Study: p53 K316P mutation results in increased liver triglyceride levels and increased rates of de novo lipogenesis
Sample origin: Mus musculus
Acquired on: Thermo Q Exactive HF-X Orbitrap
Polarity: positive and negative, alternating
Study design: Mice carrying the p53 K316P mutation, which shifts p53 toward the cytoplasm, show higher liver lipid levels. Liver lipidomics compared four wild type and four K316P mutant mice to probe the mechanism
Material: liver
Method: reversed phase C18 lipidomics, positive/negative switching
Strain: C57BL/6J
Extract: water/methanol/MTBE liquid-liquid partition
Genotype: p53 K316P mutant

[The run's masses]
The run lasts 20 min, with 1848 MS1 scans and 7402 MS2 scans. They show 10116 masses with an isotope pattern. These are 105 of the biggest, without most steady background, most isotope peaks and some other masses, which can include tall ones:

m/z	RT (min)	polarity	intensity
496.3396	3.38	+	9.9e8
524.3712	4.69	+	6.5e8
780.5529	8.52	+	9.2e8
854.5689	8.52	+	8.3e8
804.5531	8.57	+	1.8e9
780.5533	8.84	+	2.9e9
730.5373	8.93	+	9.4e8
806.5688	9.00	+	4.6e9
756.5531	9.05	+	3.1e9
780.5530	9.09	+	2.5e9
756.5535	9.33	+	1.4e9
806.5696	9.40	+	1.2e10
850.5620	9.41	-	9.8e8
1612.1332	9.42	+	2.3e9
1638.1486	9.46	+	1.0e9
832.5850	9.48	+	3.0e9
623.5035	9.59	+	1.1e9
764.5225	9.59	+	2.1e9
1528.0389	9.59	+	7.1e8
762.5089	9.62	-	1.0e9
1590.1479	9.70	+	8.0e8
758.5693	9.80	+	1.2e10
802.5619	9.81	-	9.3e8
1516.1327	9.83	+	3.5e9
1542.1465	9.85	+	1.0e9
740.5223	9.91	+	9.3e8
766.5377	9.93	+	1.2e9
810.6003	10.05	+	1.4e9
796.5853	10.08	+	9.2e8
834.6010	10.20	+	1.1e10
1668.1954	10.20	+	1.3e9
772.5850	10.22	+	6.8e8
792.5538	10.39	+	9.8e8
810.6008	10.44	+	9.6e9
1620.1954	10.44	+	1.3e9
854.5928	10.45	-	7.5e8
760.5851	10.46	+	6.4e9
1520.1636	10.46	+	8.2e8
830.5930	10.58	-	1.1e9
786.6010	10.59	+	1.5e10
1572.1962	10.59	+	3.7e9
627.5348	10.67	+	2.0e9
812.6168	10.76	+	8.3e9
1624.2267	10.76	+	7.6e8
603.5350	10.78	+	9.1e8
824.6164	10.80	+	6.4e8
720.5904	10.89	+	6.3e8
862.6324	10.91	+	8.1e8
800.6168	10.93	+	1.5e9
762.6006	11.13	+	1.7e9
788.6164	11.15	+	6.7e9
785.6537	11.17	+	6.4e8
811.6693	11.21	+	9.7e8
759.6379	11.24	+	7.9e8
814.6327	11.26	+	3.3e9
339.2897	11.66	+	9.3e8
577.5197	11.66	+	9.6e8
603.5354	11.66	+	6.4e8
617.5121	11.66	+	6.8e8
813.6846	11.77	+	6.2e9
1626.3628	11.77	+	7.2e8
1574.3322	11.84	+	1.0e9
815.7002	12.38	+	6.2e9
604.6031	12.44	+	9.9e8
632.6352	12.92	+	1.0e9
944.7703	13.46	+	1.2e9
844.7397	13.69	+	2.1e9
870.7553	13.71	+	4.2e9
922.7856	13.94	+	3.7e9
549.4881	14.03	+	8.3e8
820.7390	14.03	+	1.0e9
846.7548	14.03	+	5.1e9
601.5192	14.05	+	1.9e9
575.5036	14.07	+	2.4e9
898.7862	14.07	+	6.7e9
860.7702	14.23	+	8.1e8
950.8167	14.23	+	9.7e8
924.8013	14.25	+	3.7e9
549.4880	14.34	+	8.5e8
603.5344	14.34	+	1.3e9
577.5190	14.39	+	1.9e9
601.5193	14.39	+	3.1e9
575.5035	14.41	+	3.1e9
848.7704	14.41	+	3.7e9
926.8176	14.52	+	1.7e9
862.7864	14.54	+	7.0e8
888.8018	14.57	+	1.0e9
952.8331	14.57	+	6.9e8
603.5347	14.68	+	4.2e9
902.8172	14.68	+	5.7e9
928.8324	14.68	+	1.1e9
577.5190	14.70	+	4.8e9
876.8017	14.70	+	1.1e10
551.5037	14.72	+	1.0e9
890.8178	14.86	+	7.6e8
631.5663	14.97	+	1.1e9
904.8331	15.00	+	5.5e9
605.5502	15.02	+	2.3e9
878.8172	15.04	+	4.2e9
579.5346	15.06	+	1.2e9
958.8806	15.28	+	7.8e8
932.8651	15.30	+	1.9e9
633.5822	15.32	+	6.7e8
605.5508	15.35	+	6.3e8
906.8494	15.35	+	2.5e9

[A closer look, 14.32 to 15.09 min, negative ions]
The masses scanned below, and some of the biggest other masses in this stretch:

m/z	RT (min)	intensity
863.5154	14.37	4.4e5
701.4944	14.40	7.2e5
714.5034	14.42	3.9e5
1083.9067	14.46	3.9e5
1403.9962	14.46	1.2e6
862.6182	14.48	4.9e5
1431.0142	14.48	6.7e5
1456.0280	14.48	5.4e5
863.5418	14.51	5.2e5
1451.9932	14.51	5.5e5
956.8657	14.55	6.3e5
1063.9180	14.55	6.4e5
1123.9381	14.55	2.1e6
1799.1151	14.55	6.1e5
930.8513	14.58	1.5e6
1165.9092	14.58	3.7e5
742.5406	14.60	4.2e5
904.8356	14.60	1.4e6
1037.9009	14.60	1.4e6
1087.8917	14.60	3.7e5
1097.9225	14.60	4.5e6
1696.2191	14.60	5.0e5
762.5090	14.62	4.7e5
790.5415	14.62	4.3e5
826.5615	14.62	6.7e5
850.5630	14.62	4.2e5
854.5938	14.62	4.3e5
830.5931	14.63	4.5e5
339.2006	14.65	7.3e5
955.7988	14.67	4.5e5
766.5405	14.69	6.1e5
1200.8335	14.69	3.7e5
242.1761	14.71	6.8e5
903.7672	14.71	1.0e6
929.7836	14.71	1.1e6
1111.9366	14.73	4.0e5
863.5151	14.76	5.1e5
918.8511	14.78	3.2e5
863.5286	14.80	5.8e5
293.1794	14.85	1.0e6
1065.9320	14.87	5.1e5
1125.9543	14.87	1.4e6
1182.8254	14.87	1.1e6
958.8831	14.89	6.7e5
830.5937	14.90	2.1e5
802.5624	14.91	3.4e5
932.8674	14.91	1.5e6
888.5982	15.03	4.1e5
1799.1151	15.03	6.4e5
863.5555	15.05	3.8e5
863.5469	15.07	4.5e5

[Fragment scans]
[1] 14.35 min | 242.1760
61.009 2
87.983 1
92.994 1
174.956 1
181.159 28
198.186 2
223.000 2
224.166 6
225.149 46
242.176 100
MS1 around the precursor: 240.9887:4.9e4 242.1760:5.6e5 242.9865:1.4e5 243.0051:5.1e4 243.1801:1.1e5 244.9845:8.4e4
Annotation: C13H24NO3-; most likely C13H25NO3 as [M-H]-. No structure assigned.

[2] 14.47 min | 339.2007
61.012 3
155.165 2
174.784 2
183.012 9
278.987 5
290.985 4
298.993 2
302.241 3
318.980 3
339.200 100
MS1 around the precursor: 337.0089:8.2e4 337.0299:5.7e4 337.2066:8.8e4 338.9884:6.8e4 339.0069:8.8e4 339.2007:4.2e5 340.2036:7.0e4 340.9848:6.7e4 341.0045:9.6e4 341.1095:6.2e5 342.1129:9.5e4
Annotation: C19H31O3S-; most likely C19H32O3S as [M-H]-. No structure assigned.

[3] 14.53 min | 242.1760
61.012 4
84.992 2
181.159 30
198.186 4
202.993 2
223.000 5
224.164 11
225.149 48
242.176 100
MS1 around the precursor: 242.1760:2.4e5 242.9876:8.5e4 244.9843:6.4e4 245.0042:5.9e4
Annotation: Ion formula C13H24NO3-; adduct and structure open. A better scan would help confirm this.

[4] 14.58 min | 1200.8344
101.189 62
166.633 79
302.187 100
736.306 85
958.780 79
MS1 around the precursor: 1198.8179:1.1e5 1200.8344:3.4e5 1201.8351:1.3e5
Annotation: [M-H]- of C62H111N11O12; a weak lead is CC=CCC(C)C(O)C1C(=O)NC(CC)C(=O)N(C)CC(=O)N(C)C(C(C)CC)C(=O)NC(C(C)C)C(=O)N(C)C(CC(C)C)C(=O)NC(C)C(=O)NC(C)C(=O)N(C)C(CC(C)C)C(=O)N(C)C(CC(C)C)C(=O)N(C)C(C(C)C)C(=O)N1C or something close to it. Confidence 0.52. Class: Peptidomimetics.
Annotated peaks:
- 302.187: C13H20N9-
- 736.306: C29H42N11O12-

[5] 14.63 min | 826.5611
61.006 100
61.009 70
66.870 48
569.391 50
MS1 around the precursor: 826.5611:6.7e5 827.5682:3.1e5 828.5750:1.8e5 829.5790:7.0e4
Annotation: Best ion formula, uncertain: C45H81NO10P-. Some main peaks are unassigned, so the spectrum may be mixed.

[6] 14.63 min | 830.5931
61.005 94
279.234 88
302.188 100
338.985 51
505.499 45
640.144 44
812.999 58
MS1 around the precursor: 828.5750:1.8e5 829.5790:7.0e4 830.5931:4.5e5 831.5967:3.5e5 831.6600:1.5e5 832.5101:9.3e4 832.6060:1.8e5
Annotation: Best ion formula, uncertain: C45H85NO10P-.

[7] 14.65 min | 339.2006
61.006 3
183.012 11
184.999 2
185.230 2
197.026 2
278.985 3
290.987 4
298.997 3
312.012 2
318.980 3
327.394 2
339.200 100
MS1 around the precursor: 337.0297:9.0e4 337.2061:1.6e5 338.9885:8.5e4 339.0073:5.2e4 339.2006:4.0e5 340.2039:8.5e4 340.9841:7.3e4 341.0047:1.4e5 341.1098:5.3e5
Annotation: C19H31O3S-; most likely C19H32O3S as [M-H]-. No structure assigned.

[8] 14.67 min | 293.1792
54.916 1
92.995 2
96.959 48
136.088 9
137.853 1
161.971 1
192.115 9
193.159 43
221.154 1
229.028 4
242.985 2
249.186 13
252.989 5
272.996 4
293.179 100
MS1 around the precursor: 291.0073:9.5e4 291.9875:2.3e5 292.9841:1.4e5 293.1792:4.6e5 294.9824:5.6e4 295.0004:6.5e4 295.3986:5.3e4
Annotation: C14H29O4S-; most likely C14H30O4S as [M-H]-. No structure assigned.

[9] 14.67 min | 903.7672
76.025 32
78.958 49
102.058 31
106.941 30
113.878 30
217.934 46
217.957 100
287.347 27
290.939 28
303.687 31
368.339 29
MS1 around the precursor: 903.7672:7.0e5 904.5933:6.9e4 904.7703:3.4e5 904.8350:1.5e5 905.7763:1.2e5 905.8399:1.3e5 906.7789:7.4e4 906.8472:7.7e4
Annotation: Best ion formula, uncertain: C56H103O8-. Some main peaks are unassigned, so the spectrum may be mixed.

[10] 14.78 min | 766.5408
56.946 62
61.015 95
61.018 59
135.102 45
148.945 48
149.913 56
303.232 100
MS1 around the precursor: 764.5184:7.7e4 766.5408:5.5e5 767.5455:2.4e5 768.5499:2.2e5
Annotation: Best ion formula, uncertain: C43H77NO8P-. Some main peaks are unassigned, so the spectrum may be mixed.

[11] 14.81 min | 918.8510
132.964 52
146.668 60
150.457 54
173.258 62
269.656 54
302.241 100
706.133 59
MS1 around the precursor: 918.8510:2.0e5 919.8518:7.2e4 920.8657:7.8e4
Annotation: Best ion formula, uncertain: C58H112NO6-. A better scan would help confirm this. Some main peaks are unassigned, so the spectrum may be mixed.

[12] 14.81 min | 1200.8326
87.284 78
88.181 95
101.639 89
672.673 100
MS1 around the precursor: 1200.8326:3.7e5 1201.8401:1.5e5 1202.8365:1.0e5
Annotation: Ion formula C62H110N11O12-; adduct and structure open. A better scan would help confirm this. Some main peaks are unassigned, so the spectrum may be mixed.

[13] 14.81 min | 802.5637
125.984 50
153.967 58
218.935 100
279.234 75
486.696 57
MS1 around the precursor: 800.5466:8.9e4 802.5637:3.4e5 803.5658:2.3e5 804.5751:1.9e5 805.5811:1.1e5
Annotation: Tentatively the lipid PC 34:2 (C42H80NO8P, [M+HCOO]-). A better scan would help confirm this. Confidence 0.60.
Annotated peaks:
- 125.984: C4NO4-
- 279.234: C18H31O2-

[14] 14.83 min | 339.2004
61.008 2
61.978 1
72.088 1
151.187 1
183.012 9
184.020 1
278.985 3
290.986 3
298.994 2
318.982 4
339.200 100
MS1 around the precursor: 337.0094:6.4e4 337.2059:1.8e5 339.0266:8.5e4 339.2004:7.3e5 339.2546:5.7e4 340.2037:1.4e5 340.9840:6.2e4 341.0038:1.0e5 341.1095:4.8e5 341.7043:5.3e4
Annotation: C19H31O3S-; most likely C19H32O3S as [M-H]-. No structure assigned.

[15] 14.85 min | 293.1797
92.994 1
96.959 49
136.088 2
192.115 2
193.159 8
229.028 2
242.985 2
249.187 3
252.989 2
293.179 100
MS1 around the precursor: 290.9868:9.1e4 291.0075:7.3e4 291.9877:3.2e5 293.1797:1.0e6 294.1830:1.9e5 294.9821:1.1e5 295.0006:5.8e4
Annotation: C14H29O4S-; most likely C14H30O4S as [M-H]-. No structure assigned.

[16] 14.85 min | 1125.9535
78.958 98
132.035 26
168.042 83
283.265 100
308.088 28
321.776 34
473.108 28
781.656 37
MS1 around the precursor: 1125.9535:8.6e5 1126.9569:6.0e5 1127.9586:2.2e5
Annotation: Best ion formula, uncertain: C66H130N2O9P-. A better scan would help confirm this.

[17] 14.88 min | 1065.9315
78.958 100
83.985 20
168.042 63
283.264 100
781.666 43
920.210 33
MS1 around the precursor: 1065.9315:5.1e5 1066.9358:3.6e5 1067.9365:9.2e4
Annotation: Best ion formula, uncertain: C64H126N2O7P-. This ion alone may not settle the call.

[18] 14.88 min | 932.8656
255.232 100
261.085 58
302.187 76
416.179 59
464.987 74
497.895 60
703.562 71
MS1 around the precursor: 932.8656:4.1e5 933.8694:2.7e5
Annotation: Best ion formula, uncertain: C59H114NO6-. Some main peaks are unassigned, so the spectrum may be mixed.

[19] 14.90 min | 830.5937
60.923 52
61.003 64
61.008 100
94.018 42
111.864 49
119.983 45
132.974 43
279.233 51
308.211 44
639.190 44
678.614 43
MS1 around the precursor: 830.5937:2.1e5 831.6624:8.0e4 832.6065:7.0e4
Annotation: Best ion formula, uncertain: C45H85NO10P-. Some main peaks are unassigned, so the spectrum may be mixed.

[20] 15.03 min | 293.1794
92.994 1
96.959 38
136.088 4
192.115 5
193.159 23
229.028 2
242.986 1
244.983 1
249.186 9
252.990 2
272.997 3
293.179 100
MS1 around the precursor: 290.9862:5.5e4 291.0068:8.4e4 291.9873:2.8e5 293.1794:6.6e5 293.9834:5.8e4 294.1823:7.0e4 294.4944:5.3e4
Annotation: C14H29O4S-; most likely C14H30O4S as [M-H]-. No structure assigned.

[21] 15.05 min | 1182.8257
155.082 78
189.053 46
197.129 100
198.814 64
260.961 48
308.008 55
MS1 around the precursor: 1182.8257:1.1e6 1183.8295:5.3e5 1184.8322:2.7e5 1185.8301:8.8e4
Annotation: Best ion formula, uncertain: C62H108N11O11-. This ion alone may not settle the call. Confidence 0.54.
Annotated peaks:
- 155.082: C5H9N5O-•

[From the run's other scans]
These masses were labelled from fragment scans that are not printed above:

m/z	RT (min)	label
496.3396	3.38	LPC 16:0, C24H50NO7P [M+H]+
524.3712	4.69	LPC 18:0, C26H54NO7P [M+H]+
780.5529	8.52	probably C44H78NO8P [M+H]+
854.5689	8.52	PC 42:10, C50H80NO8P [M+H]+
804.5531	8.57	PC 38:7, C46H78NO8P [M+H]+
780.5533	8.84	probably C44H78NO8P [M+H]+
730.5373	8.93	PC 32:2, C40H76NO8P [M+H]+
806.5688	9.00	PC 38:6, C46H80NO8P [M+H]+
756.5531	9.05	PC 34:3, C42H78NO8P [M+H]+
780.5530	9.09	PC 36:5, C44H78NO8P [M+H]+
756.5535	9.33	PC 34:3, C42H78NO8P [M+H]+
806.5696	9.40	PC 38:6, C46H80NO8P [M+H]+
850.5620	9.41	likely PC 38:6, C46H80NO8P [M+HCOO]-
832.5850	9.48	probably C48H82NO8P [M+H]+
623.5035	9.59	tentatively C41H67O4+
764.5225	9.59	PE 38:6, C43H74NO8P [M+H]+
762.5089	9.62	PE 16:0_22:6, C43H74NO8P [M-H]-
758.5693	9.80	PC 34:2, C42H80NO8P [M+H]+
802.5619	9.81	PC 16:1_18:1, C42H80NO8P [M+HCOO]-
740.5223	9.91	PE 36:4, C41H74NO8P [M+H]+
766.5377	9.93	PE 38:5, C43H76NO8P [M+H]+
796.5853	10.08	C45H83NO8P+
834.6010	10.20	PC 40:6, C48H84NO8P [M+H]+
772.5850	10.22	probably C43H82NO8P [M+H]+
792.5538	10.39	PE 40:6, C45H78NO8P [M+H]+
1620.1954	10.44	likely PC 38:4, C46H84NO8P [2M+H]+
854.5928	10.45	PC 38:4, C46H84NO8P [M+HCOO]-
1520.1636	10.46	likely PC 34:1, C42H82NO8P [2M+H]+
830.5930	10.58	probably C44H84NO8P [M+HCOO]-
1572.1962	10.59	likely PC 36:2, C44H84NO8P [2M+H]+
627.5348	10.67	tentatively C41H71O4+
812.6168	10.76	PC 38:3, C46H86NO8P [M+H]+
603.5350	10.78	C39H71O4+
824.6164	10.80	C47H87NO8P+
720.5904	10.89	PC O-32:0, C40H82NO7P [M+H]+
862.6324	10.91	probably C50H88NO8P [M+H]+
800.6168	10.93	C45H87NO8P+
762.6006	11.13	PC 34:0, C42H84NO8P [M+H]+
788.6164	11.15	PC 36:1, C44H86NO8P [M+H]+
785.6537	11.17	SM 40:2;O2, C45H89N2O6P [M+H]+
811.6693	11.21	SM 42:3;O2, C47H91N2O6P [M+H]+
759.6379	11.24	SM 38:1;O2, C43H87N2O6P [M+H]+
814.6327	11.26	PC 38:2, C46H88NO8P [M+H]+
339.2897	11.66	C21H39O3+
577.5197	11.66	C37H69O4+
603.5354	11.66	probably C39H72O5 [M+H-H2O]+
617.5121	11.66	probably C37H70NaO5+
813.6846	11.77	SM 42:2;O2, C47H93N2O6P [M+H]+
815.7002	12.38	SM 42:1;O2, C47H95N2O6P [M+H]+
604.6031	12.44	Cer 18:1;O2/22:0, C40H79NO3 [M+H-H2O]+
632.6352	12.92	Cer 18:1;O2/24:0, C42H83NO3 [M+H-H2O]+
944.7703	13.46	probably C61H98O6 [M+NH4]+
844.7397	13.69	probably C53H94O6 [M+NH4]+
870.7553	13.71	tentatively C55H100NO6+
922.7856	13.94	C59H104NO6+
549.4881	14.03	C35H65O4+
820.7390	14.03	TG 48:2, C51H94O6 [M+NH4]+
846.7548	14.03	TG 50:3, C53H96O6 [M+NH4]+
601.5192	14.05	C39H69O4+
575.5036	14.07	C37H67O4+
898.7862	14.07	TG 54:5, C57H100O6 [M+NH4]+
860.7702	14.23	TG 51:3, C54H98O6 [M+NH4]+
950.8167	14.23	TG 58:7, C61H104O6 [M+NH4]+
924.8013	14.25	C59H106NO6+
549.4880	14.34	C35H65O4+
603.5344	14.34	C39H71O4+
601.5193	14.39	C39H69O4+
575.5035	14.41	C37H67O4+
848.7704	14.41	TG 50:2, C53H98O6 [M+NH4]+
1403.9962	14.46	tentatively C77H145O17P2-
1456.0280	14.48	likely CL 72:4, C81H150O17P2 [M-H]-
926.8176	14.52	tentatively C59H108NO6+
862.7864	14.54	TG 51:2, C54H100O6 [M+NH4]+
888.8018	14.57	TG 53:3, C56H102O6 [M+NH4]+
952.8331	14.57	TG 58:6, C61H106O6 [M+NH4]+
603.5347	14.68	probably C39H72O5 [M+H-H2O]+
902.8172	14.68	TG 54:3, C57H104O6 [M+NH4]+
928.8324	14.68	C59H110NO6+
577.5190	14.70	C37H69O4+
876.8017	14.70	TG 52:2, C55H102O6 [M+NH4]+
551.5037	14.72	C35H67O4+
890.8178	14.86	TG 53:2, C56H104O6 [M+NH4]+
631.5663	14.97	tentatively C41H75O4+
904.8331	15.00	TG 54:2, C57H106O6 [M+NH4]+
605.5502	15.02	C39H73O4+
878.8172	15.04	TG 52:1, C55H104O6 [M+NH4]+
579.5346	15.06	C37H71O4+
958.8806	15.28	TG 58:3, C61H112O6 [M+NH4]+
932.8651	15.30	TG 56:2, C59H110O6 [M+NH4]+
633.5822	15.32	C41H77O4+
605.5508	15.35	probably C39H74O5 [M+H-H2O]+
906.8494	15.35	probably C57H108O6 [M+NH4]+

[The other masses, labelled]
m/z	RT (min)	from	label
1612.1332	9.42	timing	probably [2M+H]+ of the molecule that gives 806.5696 (PC 38:6)
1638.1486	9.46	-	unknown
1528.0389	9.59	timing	probably [2M+H]+ of the molecule that gives 764.5225 (PE 38:6)
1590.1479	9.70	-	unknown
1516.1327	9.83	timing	probably [2M+H]+ of the molecule that gives 758.5693 (PC 34:2)
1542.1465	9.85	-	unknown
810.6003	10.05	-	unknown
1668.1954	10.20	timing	probably [2M+H]+ of the molecule that gives 834.6010 (PC 40:6)
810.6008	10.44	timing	probably [M+H]+ of the molecule that gives 1620.1954 (likely PC 38:4)
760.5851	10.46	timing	probably [M+H]+ of the molecule that gives 1520.1636 (likely PC 34:1)
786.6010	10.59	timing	probably [M+H]+ of the molecule that gives 1572.1962 (likely PC 36:2)
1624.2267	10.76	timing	probably [2M+H]+ of the molecule that gives 812.6168 (PC 38:3)
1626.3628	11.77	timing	probably [2M+H]+ of the molecule that gives 813.6846 (SM 42:2;O2)
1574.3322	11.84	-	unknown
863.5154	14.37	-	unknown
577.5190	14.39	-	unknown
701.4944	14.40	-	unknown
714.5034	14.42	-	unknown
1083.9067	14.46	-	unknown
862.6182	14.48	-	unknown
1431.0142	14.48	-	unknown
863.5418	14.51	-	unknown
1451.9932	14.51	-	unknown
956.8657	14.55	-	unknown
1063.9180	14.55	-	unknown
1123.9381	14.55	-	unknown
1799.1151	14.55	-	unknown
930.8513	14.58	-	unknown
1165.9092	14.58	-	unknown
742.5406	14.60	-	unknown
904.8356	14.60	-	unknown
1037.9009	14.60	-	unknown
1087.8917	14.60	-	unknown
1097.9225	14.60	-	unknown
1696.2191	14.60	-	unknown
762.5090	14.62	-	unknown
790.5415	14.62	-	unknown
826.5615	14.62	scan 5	tentatively C45H81NO10P- (the spectrum may be mixed)
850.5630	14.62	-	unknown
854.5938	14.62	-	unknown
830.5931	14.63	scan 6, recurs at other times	tentatively C45H85NO10P- (perhaps background, or a peak's tail)
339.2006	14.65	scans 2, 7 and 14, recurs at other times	probably C19H32O3S [M-H]- (perhaps background, or a peak's tail)
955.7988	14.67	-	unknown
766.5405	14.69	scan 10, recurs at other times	tentatively C43H77NO8P- (the spectrum may be mixed) (perhaps background, or a peak's tail)
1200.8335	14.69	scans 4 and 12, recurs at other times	tentatively CC=CCC(C)C(O)C1C(=O)NC(CC)C(=O)N(C)CC(=O)N(C)C(C(C)CC)C(=O)NC(C(C)C)C(=O)N(C)C(CC(C)C)C(=O)NC(C)C(=O)NC(C)C(=O)N(C)C(CC(C)C)C(=O)N(C)C(CC(C)C)C(=O)N(C)C(C(C)C)C(=O)N1C or an isomer, C62H111N11O12 [M-H]- (perhaps background, or a peak's tail)
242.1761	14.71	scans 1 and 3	probably C13H25NO3 [M-H]-
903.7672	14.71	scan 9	tentatively C56H103O8- (the spectrum may be mixed)
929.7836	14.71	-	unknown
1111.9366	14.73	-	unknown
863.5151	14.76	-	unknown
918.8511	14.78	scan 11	tentatively C58H112NO6- (the spectrum may be mixed)
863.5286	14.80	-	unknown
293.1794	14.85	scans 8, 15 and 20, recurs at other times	probably C14H30O4S [M-H]- (perhaps background, or a peak's tail)
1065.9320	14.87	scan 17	tentatively C64H126N2O7P-
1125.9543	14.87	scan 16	tentatively C66H130N2O9P-
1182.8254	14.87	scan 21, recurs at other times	tentatively C62H108N11O11- (perhaps background, or a peak's tail)
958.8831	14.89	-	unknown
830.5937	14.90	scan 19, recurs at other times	tentatively C45H85NO10P- (the spectrum may be mixed) (perhaps background, or a peak's tail)
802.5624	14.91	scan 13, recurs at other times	tentatively PC 34:2, C42H80NO8P [M+HCOO]- (perhaps background, or a peak's tail)
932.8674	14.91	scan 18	tentatively C59H114NO6- (the spectrum may be mixed)
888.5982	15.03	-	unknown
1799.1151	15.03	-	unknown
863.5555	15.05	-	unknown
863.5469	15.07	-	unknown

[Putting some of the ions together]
- At 9.40 min, 2 masses probably come from one molecule, PC 38:6 (C46H80NO8P): 806.5696 [M+H]+ and 1612.1332 [2M+H]+.
- At 9.59 min, 2 masses probably come from one molecule, PE 38:6 (C43H74NO8P): 764.5225 [M+H]+ and 1528.0389 [2M+H]+.
- At 9.80 min, 2 masses probably come from one molecule, PC 34:2 (C42H80NO8P): 758.5693 [M+H]+ and 1516.1327 [2M+H]+.
- At 10.20 min, 2 masses probably come from one molecule, PC 40:6 (C48H84NO8P): 834.6010 [M+H]+ and 1668.1954 [2M+H]+.
- At 10.44 min, 2 masses probably come from one molecule, likely PC 38:4 (C46H84NO8P): 1620.1954 [2M+H]+ and 810.6008 [M+H]+.
- At 10.46 min, 2 masses probably come from one molecule, likely PC 34:1 (C42H82NO8P): 1520.1636 [2M+H]+ and 760.5851 [M+H]+.
- At 10.59 min, 2 masses probably come from one molecule, likely PC 36:2 (C44H84NO8P): 1572.1962 [2M+H]+ and 786.6010 [M+H]+.
- At 10.76 min, 2 masses probably come from one molecule, PC 38:3 (C46H86NO8P): 812.6168 [M+H]+ and 1624.2267 [2M+H]+.
- At 11.77 min, 2 masses probably come from one molecule, SM 42:2;O2 (C47H93N2O6P): 813.6846 [M+H]+ and 1626.3628 [2M+H]+.